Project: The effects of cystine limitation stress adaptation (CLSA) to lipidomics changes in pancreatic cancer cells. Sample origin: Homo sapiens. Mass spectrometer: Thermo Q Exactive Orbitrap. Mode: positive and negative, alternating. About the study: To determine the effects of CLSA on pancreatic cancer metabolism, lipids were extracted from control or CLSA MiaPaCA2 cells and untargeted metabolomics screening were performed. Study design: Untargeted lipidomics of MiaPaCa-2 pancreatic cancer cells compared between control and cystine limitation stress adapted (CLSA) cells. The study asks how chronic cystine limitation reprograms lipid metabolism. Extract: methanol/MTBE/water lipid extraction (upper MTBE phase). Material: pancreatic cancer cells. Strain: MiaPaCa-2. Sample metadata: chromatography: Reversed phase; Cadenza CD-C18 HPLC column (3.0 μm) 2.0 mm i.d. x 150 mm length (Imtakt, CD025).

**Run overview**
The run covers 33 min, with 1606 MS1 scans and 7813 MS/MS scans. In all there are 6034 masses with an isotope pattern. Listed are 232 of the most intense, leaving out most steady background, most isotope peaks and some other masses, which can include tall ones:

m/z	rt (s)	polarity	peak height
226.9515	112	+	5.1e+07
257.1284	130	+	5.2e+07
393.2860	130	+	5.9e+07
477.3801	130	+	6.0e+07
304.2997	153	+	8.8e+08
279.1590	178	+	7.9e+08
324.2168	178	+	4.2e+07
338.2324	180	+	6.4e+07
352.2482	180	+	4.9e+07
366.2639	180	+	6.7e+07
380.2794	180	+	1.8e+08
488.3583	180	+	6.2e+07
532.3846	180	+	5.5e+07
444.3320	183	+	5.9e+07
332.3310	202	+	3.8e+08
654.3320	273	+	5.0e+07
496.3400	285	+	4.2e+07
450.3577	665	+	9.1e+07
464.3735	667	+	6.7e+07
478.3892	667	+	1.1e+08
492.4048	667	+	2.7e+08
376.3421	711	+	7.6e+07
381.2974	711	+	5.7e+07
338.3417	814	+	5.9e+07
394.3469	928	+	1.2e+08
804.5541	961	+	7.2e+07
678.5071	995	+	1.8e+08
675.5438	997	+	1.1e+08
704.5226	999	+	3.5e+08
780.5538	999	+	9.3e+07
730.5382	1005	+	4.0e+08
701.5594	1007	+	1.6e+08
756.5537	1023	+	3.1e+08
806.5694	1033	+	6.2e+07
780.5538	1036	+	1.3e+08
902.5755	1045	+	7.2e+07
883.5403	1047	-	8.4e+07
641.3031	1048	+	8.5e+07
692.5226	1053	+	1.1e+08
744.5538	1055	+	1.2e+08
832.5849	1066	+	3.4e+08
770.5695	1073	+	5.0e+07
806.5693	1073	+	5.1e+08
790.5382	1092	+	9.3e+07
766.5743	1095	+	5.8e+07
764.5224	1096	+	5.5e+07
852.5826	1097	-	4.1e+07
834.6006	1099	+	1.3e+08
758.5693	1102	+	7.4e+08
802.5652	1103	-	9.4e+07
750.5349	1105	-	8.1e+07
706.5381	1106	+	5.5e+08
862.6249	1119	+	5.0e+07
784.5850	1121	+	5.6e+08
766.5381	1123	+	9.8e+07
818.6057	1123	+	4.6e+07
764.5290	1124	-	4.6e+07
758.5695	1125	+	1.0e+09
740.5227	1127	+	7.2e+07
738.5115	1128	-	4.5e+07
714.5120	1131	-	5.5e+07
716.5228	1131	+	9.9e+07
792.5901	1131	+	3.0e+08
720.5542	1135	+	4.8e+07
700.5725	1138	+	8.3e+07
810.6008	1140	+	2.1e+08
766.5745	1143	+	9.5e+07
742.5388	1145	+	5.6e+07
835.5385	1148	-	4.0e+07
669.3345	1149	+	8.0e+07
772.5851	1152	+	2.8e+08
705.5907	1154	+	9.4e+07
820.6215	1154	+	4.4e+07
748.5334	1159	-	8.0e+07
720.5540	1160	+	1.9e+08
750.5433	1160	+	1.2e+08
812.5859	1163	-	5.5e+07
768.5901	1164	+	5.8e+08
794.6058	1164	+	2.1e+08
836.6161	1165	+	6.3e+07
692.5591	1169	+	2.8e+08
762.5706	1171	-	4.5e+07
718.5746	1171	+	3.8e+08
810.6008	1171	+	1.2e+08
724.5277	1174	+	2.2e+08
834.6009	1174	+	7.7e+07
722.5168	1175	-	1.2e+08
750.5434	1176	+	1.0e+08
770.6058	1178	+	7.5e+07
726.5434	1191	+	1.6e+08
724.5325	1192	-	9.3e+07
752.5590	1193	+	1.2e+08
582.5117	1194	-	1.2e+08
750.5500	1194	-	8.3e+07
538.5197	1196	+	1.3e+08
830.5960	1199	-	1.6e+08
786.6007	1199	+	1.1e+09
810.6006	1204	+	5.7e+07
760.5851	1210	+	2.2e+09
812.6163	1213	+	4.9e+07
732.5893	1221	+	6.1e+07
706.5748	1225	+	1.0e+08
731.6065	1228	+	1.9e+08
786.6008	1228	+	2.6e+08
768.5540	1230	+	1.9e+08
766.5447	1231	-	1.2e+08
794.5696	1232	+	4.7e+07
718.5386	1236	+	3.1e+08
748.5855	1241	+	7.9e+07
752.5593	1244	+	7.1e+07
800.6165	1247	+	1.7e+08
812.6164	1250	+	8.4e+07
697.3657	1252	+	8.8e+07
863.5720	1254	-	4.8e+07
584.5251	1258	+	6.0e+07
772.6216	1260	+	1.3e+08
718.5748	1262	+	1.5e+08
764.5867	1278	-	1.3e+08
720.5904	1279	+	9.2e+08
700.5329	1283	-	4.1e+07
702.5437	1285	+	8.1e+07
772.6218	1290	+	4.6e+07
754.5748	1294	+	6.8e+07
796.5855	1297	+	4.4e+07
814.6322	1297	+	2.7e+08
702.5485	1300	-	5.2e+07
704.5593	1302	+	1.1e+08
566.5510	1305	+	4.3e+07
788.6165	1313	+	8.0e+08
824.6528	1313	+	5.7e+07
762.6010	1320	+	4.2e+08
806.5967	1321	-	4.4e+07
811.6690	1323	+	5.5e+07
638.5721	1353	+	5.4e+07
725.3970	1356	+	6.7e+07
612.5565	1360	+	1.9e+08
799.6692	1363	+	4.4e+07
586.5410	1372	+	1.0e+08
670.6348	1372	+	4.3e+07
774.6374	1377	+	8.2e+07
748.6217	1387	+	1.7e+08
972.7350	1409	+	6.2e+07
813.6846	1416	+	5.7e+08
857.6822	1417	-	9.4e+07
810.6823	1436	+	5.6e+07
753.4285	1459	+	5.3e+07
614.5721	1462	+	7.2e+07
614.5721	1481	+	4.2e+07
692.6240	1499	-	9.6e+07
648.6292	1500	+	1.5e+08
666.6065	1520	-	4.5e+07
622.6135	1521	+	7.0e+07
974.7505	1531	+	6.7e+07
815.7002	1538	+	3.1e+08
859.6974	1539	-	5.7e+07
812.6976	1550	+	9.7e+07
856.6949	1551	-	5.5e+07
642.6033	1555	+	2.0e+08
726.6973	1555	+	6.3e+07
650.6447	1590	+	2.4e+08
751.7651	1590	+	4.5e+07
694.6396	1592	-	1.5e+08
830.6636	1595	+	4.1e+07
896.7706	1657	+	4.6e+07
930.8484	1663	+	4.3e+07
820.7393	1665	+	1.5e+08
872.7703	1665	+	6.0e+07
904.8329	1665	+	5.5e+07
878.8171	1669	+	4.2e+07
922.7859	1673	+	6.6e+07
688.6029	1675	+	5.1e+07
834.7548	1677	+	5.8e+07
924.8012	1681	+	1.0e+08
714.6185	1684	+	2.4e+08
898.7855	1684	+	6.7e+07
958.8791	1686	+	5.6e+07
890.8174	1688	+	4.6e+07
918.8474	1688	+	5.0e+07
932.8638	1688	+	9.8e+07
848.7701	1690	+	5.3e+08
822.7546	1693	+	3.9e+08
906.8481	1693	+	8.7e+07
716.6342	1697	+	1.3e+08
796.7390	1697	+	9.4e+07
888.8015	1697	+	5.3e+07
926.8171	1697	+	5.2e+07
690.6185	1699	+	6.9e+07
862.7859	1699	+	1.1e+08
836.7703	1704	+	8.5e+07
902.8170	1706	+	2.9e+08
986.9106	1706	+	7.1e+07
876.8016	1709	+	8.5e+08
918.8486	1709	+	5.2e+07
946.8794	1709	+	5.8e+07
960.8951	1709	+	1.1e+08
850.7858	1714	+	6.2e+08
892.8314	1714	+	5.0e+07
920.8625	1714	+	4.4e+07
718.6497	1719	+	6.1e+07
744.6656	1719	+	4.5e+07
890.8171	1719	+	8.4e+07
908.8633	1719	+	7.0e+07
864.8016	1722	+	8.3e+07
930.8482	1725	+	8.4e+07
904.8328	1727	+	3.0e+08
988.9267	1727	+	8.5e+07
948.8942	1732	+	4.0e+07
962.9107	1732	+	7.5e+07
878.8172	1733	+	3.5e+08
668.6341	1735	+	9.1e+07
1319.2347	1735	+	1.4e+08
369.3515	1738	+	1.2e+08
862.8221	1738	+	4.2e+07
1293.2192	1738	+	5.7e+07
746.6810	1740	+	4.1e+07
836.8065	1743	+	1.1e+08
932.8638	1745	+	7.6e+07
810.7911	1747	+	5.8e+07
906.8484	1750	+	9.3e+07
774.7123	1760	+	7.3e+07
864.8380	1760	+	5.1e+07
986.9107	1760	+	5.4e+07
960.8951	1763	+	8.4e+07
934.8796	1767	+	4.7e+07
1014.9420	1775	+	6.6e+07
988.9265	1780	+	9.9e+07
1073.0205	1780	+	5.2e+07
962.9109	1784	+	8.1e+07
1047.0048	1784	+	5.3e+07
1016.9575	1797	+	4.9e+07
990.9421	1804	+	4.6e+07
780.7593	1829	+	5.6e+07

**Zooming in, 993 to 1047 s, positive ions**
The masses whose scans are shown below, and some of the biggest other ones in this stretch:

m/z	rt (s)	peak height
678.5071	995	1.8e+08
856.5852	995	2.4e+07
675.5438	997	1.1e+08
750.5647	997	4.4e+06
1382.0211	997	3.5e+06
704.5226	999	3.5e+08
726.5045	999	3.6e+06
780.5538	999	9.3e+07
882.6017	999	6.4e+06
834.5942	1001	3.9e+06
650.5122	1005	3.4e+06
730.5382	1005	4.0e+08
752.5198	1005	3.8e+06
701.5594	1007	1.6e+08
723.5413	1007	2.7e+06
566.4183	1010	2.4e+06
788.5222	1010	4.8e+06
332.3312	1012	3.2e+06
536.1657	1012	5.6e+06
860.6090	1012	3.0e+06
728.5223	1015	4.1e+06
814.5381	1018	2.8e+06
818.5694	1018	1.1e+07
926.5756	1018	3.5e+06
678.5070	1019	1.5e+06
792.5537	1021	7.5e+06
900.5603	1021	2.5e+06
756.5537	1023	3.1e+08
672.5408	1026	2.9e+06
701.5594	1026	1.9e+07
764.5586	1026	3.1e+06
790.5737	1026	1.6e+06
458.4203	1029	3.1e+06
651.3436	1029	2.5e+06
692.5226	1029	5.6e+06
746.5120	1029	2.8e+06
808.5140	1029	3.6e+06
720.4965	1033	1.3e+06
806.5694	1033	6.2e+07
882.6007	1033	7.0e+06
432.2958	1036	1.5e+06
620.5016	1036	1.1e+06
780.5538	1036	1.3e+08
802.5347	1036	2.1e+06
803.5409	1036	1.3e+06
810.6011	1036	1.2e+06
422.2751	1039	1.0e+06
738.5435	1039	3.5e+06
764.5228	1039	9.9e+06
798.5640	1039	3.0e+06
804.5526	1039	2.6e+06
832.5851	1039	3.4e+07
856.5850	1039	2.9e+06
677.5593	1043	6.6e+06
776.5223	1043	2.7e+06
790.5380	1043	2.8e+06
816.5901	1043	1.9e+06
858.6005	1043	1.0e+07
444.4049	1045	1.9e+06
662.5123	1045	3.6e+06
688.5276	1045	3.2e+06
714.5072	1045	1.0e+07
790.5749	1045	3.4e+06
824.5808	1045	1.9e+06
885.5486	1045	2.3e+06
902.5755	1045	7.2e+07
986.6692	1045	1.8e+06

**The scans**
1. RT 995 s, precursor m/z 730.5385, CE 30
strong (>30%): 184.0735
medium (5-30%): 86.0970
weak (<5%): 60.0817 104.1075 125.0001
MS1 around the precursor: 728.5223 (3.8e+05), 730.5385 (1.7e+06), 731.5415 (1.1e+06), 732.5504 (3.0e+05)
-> [M+H]+ of PC 32:2, C40H76NO8P (rule-based lipid annotation). Only the total of carbons and double bonds is known.
Peak formulas, by exact mass: m/z 86.0970 C5H12N+; m/z 184.0735 C5H15NO4P+

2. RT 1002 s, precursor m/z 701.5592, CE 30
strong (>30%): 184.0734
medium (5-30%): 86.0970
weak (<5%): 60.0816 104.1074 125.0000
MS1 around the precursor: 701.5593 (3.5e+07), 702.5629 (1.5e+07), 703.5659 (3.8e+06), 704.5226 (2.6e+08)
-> Level 3: SM 34:2;O2 | C39H77N2O6P | [M+H]+. Sum composition; the individual chains are not resolved.
Peak formulas, by exact mass: m/z 86.0970 C5H12N+; m/z 184.0734 C5H15NO4P+

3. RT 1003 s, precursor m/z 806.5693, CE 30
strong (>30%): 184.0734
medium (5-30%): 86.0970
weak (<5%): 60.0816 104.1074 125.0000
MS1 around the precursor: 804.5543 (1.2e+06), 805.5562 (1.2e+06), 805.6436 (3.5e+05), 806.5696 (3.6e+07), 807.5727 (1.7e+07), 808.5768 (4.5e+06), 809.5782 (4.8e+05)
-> phosphatidylcholine; PC 38:6; C46H80NO8P; [M+H]+.
Peak formulas, by exact mass: m/z 86.0970 C5H12N+; m/z 184.0734 C5H15NO4P+

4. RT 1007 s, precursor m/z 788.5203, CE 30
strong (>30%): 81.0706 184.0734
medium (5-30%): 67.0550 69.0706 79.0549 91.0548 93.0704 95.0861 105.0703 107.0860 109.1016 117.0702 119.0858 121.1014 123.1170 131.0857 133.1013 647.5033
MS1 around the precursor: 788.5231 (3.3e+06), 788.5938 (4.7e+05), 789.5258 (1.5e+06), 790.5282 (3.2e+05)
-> Composition C45H75NO8P+; not identified further. Confidence 0.99. Class: Glycerophospholipids.
Peak formulas, by exact mass: m/z 67.0550 C5H7+; m/z 69.0706 C5H9+; m/z 79.0549 C6H7+; m/z 81.0706 C6H9+; m/z 91.0548 C7H7+; m/z 93.0704 C7H9+; m/z 95.0861 C7H11+; m/z 105.0703 C8H9+; m/z 107.0860 C8H11+; m/z 109.1016 C8H13+; m/z 117.0702 C9H9+; m/z 119.0858 C9H11+; m/z 121.1014 C9H13+; m/z 123.1170 C9H15+; m/z 131.0857 C10H11+; m/z 133.1013 C10H13+; m/z 184.0734 C5H15NO4P+; m/z 647.5033 C43H67O4+

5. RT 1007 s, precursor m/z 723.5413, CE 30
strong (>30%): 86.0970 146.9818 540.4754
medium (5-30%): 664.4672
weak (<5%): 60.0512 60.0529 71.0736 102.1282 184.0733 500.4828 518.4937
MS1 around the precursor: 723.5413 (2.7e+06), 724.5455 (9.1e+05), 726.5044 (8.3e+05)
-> Comes out with scan 2, and together they fit one molecule, C39H77N2O6P, as [M+H]+ there and [M+Na]+ here. Lipid SM 34:2;O2 (C39H77N2O6P, [M+Na]+); chains and positions are not fixed. Confidence 0.99.
Peak formulas, by exact mass: m/z 86.0970 C5H12N+; m/z 146.9818 C2H5NaO4P+; m/z 540.4754 C34H63NNaO2+; m/z 664.4672 C36H68NNaO6P+ (C3H9N lost)

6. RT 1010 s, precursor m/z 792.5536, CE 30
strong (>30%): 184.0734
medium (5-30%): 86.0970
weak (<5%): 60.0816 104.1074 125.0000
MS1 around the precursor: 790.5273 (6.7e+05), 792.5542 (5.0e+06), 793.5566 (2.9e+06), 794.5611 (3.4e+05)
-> Composition C45H79NO8P+; not identified further. Confidence 0.99. Class: Glycerophospholipids.
Peak formulas, by exact mass: m/z 86.0970 C5H12N+; m/z 184.0734 C5H15NO4P+

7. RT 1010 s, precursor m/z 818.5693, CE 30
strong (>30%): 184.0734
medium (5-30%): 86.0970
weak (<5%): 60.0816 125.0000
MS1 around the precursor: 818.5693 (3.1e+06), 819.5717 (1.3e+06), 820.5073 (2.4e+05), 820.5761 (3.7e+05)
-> C47H81NO8P+; most likely C47H80NO8P as [M+H]+. No structure assigned. Confidence 0.94. Class: Glycerophospholipids.
Peak formulas, by exact mass: m/z 86.0970 C5H12N+; m/z 184.0734 C5H15NO4P+

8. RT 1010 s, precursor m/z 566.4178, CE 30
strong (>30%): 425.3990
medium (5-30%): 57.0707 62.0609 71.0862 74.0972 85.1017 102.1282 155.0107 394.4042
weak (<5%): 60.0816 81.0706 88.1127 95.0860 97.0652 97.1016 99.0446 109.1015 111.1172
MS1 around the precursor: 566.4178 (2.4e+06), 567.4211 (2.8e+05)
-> lysophosphatidylethanolamine; LPE 24:0; C29H60NO7P; [M+H]+. Branching and the place of the chain on the backbone are not determined.
Peak formulas, by exact mass: m/z 57.0707 C4H9+; m/z 62.0609 C2H8NO+; m/z 71.0862 C5H11+; m/z 74.0972 C4H12N+; m/z 85.1017 C6H13+; m/z 95.0860 C7H11+; m/z 97.1016 C7H13+; m/z 102.1282 C6H16N+; m/z 109.1015 C8H13+; m/z 155.0107 C3H8O5P+; m/z 394.4042 C26H52NO+; m/z 425.3990 C27H53O3+

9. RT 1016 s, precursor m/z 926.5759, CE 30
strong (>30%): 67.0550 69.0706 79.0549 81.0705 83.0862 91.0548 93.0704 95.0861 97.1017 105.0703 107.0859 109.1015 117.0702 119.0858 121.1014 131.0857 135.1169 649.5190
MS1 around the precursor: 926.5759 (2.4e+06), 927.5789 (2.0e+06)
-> Level 3: PI 40:7 | C49H81O13P | [M+NH4]+. Only the total of carbons and double bonds is known.
Peak formulas, by exact mass: m/z 67.0550 C5H7+; m/z 69.0706 C5H9+; m/z 79.0549 C6H7+; m/z 81.0705 C6H9+; m/z 83.0862 C6H11+; m/z 91.0548 C7H7+; m/z 93.0704 C7H9+; m/z 95.0861 C7H11+; m/z 97.1017 C7H13+; m/z 105.0703 C8H9+; m/z 107.0859 C8H11+; m/z 109.1015 C8H13+; m/z 117.0702 C9H9+; m/z 119.0858 C9H11+; m/z 121.1014 C9H13+; m/z 131.0857 C10H11+; m/z 135.1169 C10H15+

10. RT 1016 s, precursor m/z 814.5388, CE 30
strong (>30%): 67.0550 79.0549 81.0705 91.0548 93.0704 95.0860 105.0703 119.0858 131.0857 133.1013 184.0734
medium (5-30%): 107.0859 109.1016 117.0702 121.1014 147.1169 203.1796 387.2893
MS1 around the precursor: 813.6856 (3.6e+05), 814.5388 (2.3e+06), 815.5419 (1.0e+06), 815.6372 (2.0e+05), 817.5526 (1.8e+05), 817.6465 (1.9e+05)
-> Composition C47H77NO8P+; not identified further. Confidence 0.98.
Peak formulas, by exact mass: m/z 67.0550 C5H7+; m/z 79.0549 C6H7+; m/z 81.0705 C6H9+; m/z 91.0548 C7H7+; m/z 93.0704 C7H9+; m/z 95.0860 C7H11+; m/z 105.0703 C8H9+; m/z 107.0859 C8H11+; m/z 109.1016 C8H13+; m/z 117.0702 C9H9+; m/z 119.0858 C9H11+; m/z 121.1014 C9H13+; m/z 131.0857 C10H11+; m/z 133.1013 C10H13+; m/z 147.1169 C11H15+; m/z 184.0734 C5H15NO4P+; m/z 203.1796 C15H23+; m/z 387.2893 C25H39O3+

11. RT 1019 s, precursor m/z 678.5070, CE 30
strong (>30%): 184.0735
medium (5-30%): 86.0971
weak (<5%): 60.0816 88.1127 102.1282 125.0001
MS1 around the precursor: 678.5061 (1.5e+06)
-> Lipid: PC 28:0 (C36H72NO8P, [M+H]+).
Peak formulas, by exact mass: m/z 86.0971 C5H12N+; m/z 184.0735 C5H15NO4P+

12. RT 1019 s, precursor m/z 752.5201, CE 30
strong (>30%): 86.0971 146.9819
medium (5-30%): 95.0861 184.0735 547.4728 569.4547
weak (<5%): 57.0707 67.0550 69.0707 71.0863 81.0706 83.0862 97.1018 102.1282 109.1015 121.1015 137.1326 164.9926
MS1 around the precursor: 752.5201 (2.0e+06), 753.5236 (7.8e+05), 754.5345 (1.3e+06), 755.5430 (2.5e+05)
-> This mass peaks at the same time as that of scan 1, and together they fit one molecule, C40H76NO8P, as [M+H]+ there and [M+Na]+ here. That would make the ion C40H76NNaO8P+.
Peak formulas, by exact mass: m/z 81.0706 C6H9+; m/z 86.0971 C5H12N+; m/z 95.0861 C7H11+; m/z 146.9819 C2H5NaO4P+; m/z 547.4728 C35H63O4+

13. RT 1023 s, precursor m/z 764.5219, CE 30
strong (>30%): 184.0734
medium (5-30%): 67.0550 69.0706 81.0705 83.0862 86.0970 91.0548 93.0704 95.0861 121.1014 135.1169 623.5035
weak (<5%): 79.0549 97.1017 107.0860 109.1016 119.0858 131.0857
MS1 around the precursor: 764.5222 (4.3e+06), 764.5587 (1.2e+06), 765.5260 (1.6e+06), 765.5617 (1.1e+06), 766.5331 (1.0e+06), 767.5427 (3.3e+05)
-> Ion formula probably C43H75NO8P+. This ion alone may not settle the call. Confidence 0.56.
Peak formulas, by exact mass: m/z 67.0550 C5H7+; m/z 69.0706 C5H9+; m/z 79.0549 C6H7+; m/z 81.0705 C6H9+; m/z 83.0862 C6H11+; m/z 86.0970 C5H12N+; m/z 91.0548 C7H7+; m/z 93.0704 C7H9+; m/z 95.0861 C7H11+; m/z 97.1017 C7H13+; m/z 109.1016 C8H13+; m/z 119.0858 C9H11+; m/z 121.1014 C9H13+; m/z 131.0857 C10H11+; m/z 135.1169 C10H15+; m/z 184.0734 C5H15NO4P+; m/z 623.5035 C41H67O4+

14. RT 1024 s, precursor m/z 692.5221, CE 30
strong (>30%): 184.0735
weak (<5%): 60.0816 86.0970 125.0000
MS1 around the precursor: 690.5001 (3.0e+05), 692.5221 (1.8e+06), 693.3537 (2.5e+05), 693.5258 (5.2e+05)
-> Lipid PC 29:0 (C37H74NO8P, [M+H]+); chains and positions are not fixed. Confidence 0.98.
Peak formulas, by exact mass: m/z 86.0970 C5H12N+; m/z 184.0735 C5H15NO4P+

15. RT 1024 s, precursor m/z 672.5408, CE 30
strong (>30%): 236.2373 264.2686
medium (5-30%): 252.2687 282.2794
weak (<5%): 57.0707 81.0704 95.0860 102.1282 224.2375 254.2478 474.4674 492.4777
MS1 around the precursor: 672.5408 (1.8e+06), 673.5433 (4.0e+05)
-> HexCer 32:1;O2, C38H73NO8, [M+H]+; hexosylceramide by its class-specific fragments. Sum composition; the individual chains are not resolved.
Peak formulas, by exact mass: m/z 236.2373 C16H30N+; m/z 252.2687 C17H34N+; m/z 264.2686 C18H34N+; m/z 282.2794 C18H36NO+

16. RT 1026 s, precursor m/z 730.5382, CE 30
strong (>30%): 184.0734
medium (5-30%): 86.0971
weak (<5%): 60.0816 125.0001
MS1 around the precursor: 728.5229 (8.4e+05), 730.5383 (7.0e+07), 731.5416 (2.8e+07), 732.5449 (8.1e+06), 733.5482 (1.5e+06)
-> Composition C40H77NO8P+; not identified further. Confidence 1.00. Class: Glycerophospholipids.
Peak formulas, by exact mass: m/z 86.0971 C5H12N+; m/z 184.0734 C5H15NO4P+

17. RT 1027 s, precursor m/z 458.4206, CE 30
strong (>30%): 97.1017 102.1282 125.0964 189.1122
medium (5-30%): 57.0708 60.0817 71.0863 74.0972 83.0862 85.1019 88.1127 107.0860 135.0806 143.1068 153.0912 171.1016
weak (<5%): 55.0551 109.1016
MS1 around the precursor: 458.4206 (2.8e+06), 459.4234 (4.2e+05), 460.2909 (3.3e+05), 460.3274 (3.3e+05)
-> Composition C27H56NO4+; not identified further. Confidence 1.00.
Peak formulas, by exact mass: m/z 57.0708 C4H9+; m/z 71.0863 C5H11+; m/z 83.0862 C6H11+; m/z 85.1019 C6H13+; m/z 97.1017 C7H13+; m/z 107.0860 C8H11+; m/z 125.0964 C8H13O+; m/z 135.0806 C9H11O+; m/z 143.1068 C8H15O2+; m/z 153.0912 C9H13O2+; m/z 171.1016 C9H15O3+; m/z 189.1122 C9H17O4+

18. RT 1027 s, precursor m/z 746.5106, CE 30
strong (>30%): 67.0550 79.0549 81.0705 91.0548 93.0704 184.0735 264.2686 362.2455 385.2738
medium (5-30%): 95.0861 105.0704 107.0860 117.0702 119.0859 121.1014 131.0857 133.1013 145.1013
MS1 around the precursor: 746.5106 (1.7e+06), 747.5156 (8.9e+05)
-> Composition C43H73NO7P+; not identified further. Confidence 0.90. Class: Glycerophospholipids.
Peak formulas, by exact mass: m/z 67.0550 C5H7+; m/z 79.0549 C6H7+; m/z 81.0705 C6H9+; m/z 91.0548 C7H7+; m/z 93.0704 C7H9+; m/z 95.0861 C7H11+; m/z 105.0704 C8H9+; m/z 107.0860 C8H11+; m/z 117.0702 C9H9+; m/z 119.0859 C9H11+; m/z 121.1014 C9H13+; m/z 131.0857 C10H11+; m/z 133.1013 C10H13+; m/z 145.1013 C11H13+; m/z 184.0735 C5H15NO4P+; m/z 264.2686 C18H34N+; m/z 362.2455 C18H37NO4P+; m/z 385.2738 C25H37O3+

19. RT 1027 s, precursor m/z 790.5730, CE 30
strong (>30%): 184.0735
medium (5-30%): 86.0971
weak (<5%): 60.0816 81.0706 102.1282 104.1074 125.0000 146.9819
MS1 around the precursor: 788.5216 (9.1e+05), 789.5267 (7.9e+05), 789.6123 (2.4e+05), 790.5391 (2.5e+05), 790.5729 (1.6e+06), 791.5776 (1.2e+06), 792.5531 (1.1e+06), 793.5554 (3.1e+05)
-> [M+H]+ of PC O-38:7, C46H80NO7P (rule-based lipid annotation).
Peak formulas, by exact mass: m/z 86.0971 C5H12N+; m/z 184.0735 C5H15NO4P+

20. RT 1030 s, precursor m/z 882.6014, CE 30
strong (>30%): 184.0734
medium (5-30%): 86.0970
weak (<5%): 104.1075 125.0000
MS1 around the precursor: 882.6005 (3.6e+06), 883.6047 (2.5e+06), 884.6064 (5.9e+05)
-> C52H85NO8P+; most likely C52H84NO8P as [M+H]+. No structure assigned. Confidence 0.96. Class: Glycerophospholipids.
Peak formulas, by exact mass: m/z 86.0970 C5H12N+; m/z 184.0734 C5H15NO4P+

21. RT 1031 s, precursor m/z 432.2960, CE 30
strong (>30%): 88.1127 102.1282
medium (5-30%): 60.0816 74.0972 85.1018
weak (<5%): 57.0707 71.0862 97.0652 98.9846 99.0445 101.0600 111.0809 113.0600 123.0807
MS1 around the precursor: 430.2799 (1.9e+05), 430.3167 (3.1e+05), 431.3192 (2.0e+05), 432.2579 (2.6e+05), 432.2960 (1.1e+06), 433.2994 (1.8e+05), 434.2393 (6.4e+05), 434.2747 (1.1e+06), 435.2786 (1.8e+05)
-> Ion formula probably C22H42NO7+. Confidence 0.50.
Peak formulas, by exact mass: m/z 85.1018 C6H13+

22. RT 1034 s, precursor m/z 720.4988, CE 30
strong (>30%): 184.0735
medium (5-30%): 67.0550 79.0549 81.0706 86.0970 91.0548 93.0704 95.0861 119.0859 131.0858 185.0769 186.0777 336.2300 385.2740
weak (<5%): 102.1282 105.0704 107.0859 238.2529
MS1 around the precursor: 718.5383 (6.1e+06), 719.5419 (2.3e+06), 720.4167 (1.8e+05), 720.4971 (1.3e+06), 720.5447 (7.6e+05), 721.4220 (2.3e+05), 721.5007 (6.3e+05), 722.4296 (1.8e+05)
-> Ion formula probably C41H71NO7P+. Confidence 0.75.
Peak formulas, by exact mass: m/z 67.0550 C5H7+; m/z 79.0549 C6H7+; m/z 81.0706 C6H9+; m/z 86.0970 C5H12N+; m/z 91.0548 C7H7+; m/z 93.0704 C7H9+; m/z 95.0861 C7H11+; m/z 102.1282 C6H16N+; m/z 107.0859 C8H11+; m/z 119.0859 C9H11+; m/z 131.0858 C10H11+; m/z 184.0735 C5H15NO4P+; m/z 238.2529 C16H32N+; m/z 336.2300 C16H35NO4P+; m/z 385.2740 C25H37O3+

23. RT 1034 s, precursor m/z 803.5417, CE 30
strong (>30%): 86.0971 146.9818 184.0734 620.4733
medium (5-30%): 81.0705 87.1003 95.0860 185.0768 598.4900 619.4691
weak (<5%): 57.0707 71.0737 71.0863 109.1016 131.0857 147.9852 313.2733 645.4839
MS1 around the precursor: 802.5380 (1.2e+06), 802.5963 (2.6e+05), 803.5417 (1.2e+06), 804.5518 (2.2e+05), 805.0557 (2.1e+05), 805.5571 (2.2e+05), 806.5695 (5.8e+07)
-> Likely the lipid PC 36:5 (C44H78NO8P, [M+Na]+). What was isolated is the M+1 isotope of that ion. Confidence 0.88.

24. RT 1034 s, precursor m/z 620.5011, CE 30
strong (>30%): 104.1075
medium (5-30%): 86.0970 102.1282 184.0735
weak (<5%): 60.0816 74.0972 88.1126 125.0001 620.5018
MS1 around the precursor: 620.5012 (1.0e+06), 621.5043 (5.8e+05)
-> Lipid LPC O-26:1 (C34H70NO6P, [M+H]+); chains and positions are not fixed. Confidence 0.97.
Peak formulas, by exact mass: m/z 60.0816 C3H10N+; m/z 86.0970 C5H12N+; m/z 102.1282 C6H16N+; m/z 104.1075 C5H14NO+; m/z 184.0735 C5H15NO4P+; m/z 620.5018 precursor

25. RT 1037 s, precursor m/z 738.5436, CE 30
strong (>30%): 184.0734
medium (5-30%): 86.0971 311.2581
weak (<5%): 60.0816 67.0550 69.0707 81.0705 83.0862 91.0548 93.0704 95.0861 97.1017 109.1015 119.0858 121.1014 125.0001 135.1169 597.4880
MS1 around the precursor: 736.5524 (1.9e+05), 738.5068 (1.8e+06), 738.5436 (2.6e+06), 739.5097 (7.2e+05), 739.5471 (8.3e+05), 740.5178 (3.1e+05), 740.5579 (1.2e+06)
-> Lipid: PC O-34:5 (C42H76NO7P, [M+H]+). Sum composition; the individual chains are not resolved.
Peak formulas, by exact mass: m/z 86.0971 C5H12N+; m/z 184.0734 C5H15NO4P+; m/z 311.2581 C19H35O3+

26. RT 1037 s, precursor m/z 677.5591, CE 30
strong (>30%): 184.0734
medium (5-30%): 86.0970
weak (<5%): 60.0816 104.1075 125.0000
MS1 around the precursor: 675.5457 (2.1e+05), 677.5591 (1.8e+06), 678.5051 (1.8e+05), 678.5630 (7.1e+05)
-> SM 32:0;O2, C37H77N2O6P, [M+H]+; sphingomyelin by its class-specific fragments.
Peak formulas, by exact mass: m/z 86.0970 C5H12N+; m/z 184.0734 C5H15NO4P+

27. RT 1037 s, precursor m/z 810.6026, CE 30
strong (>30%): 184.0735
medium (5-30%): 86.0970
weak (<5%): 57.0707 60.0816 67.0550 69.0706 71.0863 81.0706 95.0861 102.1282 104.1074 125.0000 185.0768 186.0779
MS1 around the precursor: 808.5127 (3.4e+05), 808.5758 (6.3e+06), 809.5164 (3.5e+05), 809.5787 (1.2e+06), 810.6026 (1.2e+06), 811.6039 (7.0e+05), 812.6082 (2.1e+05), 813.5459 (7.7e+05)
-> Lipid: PC 38:4 (C46H84NO8P, [M+H]+).
Peak formulas, by exact mass: m/z 86.0970 C5H12N+; m/z 184.0735 C5H15NO4P+

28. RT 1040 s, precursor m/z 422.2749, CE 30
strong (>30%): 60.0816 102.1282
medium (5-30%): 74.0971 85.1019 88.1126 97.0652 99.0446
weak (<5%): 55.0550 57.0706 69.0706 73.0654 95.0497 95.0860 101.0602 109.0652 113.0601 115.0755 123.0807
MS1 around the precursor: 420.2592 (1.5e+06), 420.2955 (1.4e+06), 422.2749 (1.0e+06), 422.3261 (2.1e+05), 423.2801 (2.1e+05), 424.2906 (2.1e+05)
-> Fragments with one fitting formula: 102.1282 C6H16N+, 99.0446 C5H7O2+, 97.0652 C6H9O+, 88.1126 C5H14N+, 85.1019 C6H13+, 74.0971 C4H12N+.

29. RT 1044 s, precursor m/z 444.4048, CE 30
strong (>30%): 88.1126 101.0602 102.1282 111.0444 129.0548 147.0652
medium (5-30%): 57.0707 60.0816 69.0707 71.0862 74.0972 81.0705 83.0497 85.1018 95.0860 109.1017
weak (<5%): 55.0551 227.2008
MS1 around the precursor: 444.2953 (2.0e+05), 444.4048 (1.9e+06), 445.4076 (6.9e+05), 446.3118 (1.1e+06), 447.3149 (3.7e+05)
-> Ion formula probably C26H54NO4+. Confidence 0.82. Class: Fatty Acyls.
Peak formulas, by exact mass: m/z 57.0707 C4H9+; m/z 69.0707 C5H9+; m/z 71.0862 C5H11+; m/z 81.0705 C6H9+; m/z 83.0497 C5H7O+; m/z 85.1018 C6H13+; m/z 95.0860 C7H11+; m/z 101.0602 C5H9O2+; m/z 109.1017 C8H13+; m/z 111.0444 C6H7O2+; m/z 129.0548 C6H9O3+; m/z 147.0652 C6H11O4+

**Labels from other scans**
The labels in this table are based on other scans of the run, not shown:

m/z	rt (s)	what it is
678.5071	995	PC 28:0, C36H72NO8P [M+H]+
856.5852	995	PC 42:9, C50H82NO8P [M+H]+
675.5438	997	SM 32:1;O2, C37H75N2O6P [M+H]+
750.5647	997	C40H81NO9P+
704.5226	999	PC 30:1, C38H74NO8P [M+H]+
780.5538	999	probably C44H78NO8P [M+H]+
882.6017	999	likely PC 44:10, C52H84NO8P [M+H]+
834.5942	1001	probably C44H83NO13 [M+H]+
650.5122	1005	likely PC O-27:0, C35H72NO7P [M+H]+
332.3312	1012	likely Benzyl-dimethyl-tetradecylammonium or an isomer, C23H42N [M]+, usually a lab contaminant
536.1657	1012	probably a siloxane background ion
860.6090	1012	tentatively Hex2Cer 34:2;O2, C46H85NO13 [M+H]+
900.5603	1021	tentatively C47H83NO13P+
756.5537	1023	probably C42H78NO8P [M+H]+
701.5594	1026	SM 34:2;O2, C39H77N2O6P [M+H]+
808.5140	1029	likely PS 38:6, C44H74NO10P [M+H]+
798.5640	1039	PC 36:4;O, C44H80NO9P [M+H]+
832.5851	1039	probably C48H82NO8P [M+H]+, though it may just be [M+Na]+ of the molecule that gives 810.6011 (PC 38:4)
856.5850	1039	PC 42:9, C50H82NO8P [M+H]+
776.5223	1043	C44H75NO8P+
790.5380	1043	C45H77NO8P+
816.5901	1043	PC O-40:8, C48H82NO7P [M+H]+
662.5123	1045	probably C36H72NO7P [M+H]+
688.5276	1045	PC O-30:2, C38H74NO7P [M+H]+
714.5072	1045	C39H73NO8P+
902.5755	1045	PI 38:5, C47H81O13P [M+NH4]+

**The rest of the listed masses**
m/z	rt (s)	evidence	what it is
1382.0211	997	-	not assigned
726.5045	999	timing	probably [M+Na]+ of the molecule that gives 704.5226 (PC 30:1)
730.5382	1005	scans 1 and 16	PC 32:2, C40H76NO8P [M+H]+
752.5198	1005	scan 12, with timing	probably [M+Na]+ of the molecule that gives 730.5382 (PC 32:2)
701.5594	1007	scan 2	SM 34:2;O2, C39H77N2O6P [M+H]+
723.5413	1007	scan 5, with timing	probably [M+Na]+ of the molecule that gives 701.5594 (SM 34:2;O2)
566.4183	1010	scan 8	LPE 24:0, C29H60NO7P [M+H]+
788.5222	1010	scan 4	C45H75NO8P+
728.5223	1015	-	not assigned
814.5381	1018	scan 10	C47H77NO8P+
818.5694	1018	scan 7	probably C47H80NO8P [M+H]+
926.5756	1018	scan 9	PI 40:7, C49H81O13P [M+NH4]+
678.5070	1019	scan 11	PC 28:0, C36H72NO8P [M+H]+
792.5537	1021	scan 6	C45H79NO8P+
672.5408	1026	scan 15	HexCer 32:1;O2, C38H73NO8 [M+H]+
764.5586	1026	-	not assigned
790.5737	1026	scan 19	PC O-38:7, C46H80NO7P [M+H]+
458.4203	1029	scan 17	C27H56NO4+
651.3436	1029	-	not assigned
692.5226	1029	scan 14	PC 29:0, C37H74NO8P [M+H]+
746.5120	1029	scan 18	C43H73NO7P+
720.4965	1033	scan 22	tentatively C41H71NO7P+
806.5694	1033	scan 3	PC 38:6, C46H80NO8P [M+H]+
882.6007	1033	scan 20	probably C52H84NO8P [M+H]+
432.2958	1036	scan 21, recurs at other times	tentatively C22H42NO7+ (perhaps background, or a peak's tail)
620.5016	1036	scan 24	LPC O-26:1, C34H70NO6P [M+H]+
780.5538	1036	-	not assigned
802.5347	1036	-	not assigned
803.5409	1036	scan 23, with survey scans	probably an isotope peak of 802.5347
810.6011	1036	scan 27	PC 38:4, C46H84NO8P [M+H]+
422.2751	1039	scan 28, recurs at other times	not assigned (perhaps background, or a peak's tail)
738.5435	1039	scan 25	PC O-34:5, C42H76NO7P [M+H]+
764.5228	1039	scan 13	tentatively C43H75NO8P+
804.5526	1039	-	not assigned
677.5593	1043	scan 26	SM 32:0;O2, C37H77N2O6P [M+H]+
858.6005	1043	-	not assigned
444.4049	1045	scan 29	tentatively C26H54NO4+
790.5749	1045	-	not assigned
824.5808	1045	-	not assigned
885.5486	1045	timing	probably [M+H]+ of the molecule that gives 902.5755 (PI 38:5)
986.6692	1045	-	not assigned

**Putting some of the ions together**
- At 999 s, 2 masses probably come from one molecule, PC 30:1 (C38H74NO8P): 704.5226 [M+H]+ and 726.5045 [M+Na]+.
- At 1005 s, 2 masses probably come from one molecule, PC 32:2 (C40H76NO8P): 730.5382 [M+H]+ and 752.5198 [M+Na]+.
- At 1007 s, 2 masses probably come from one molecule, SM 34:2;O2 (C39H77N2O6P): 701.5594 [M+H]+ and 723.5413 [M+Na]+.
- At 1045 s, 2 masses probably come from one molecule, PI 38:5 (C47H81O13P): 902.5755 [M+NH4]+ and 885.5486 [M+H]+.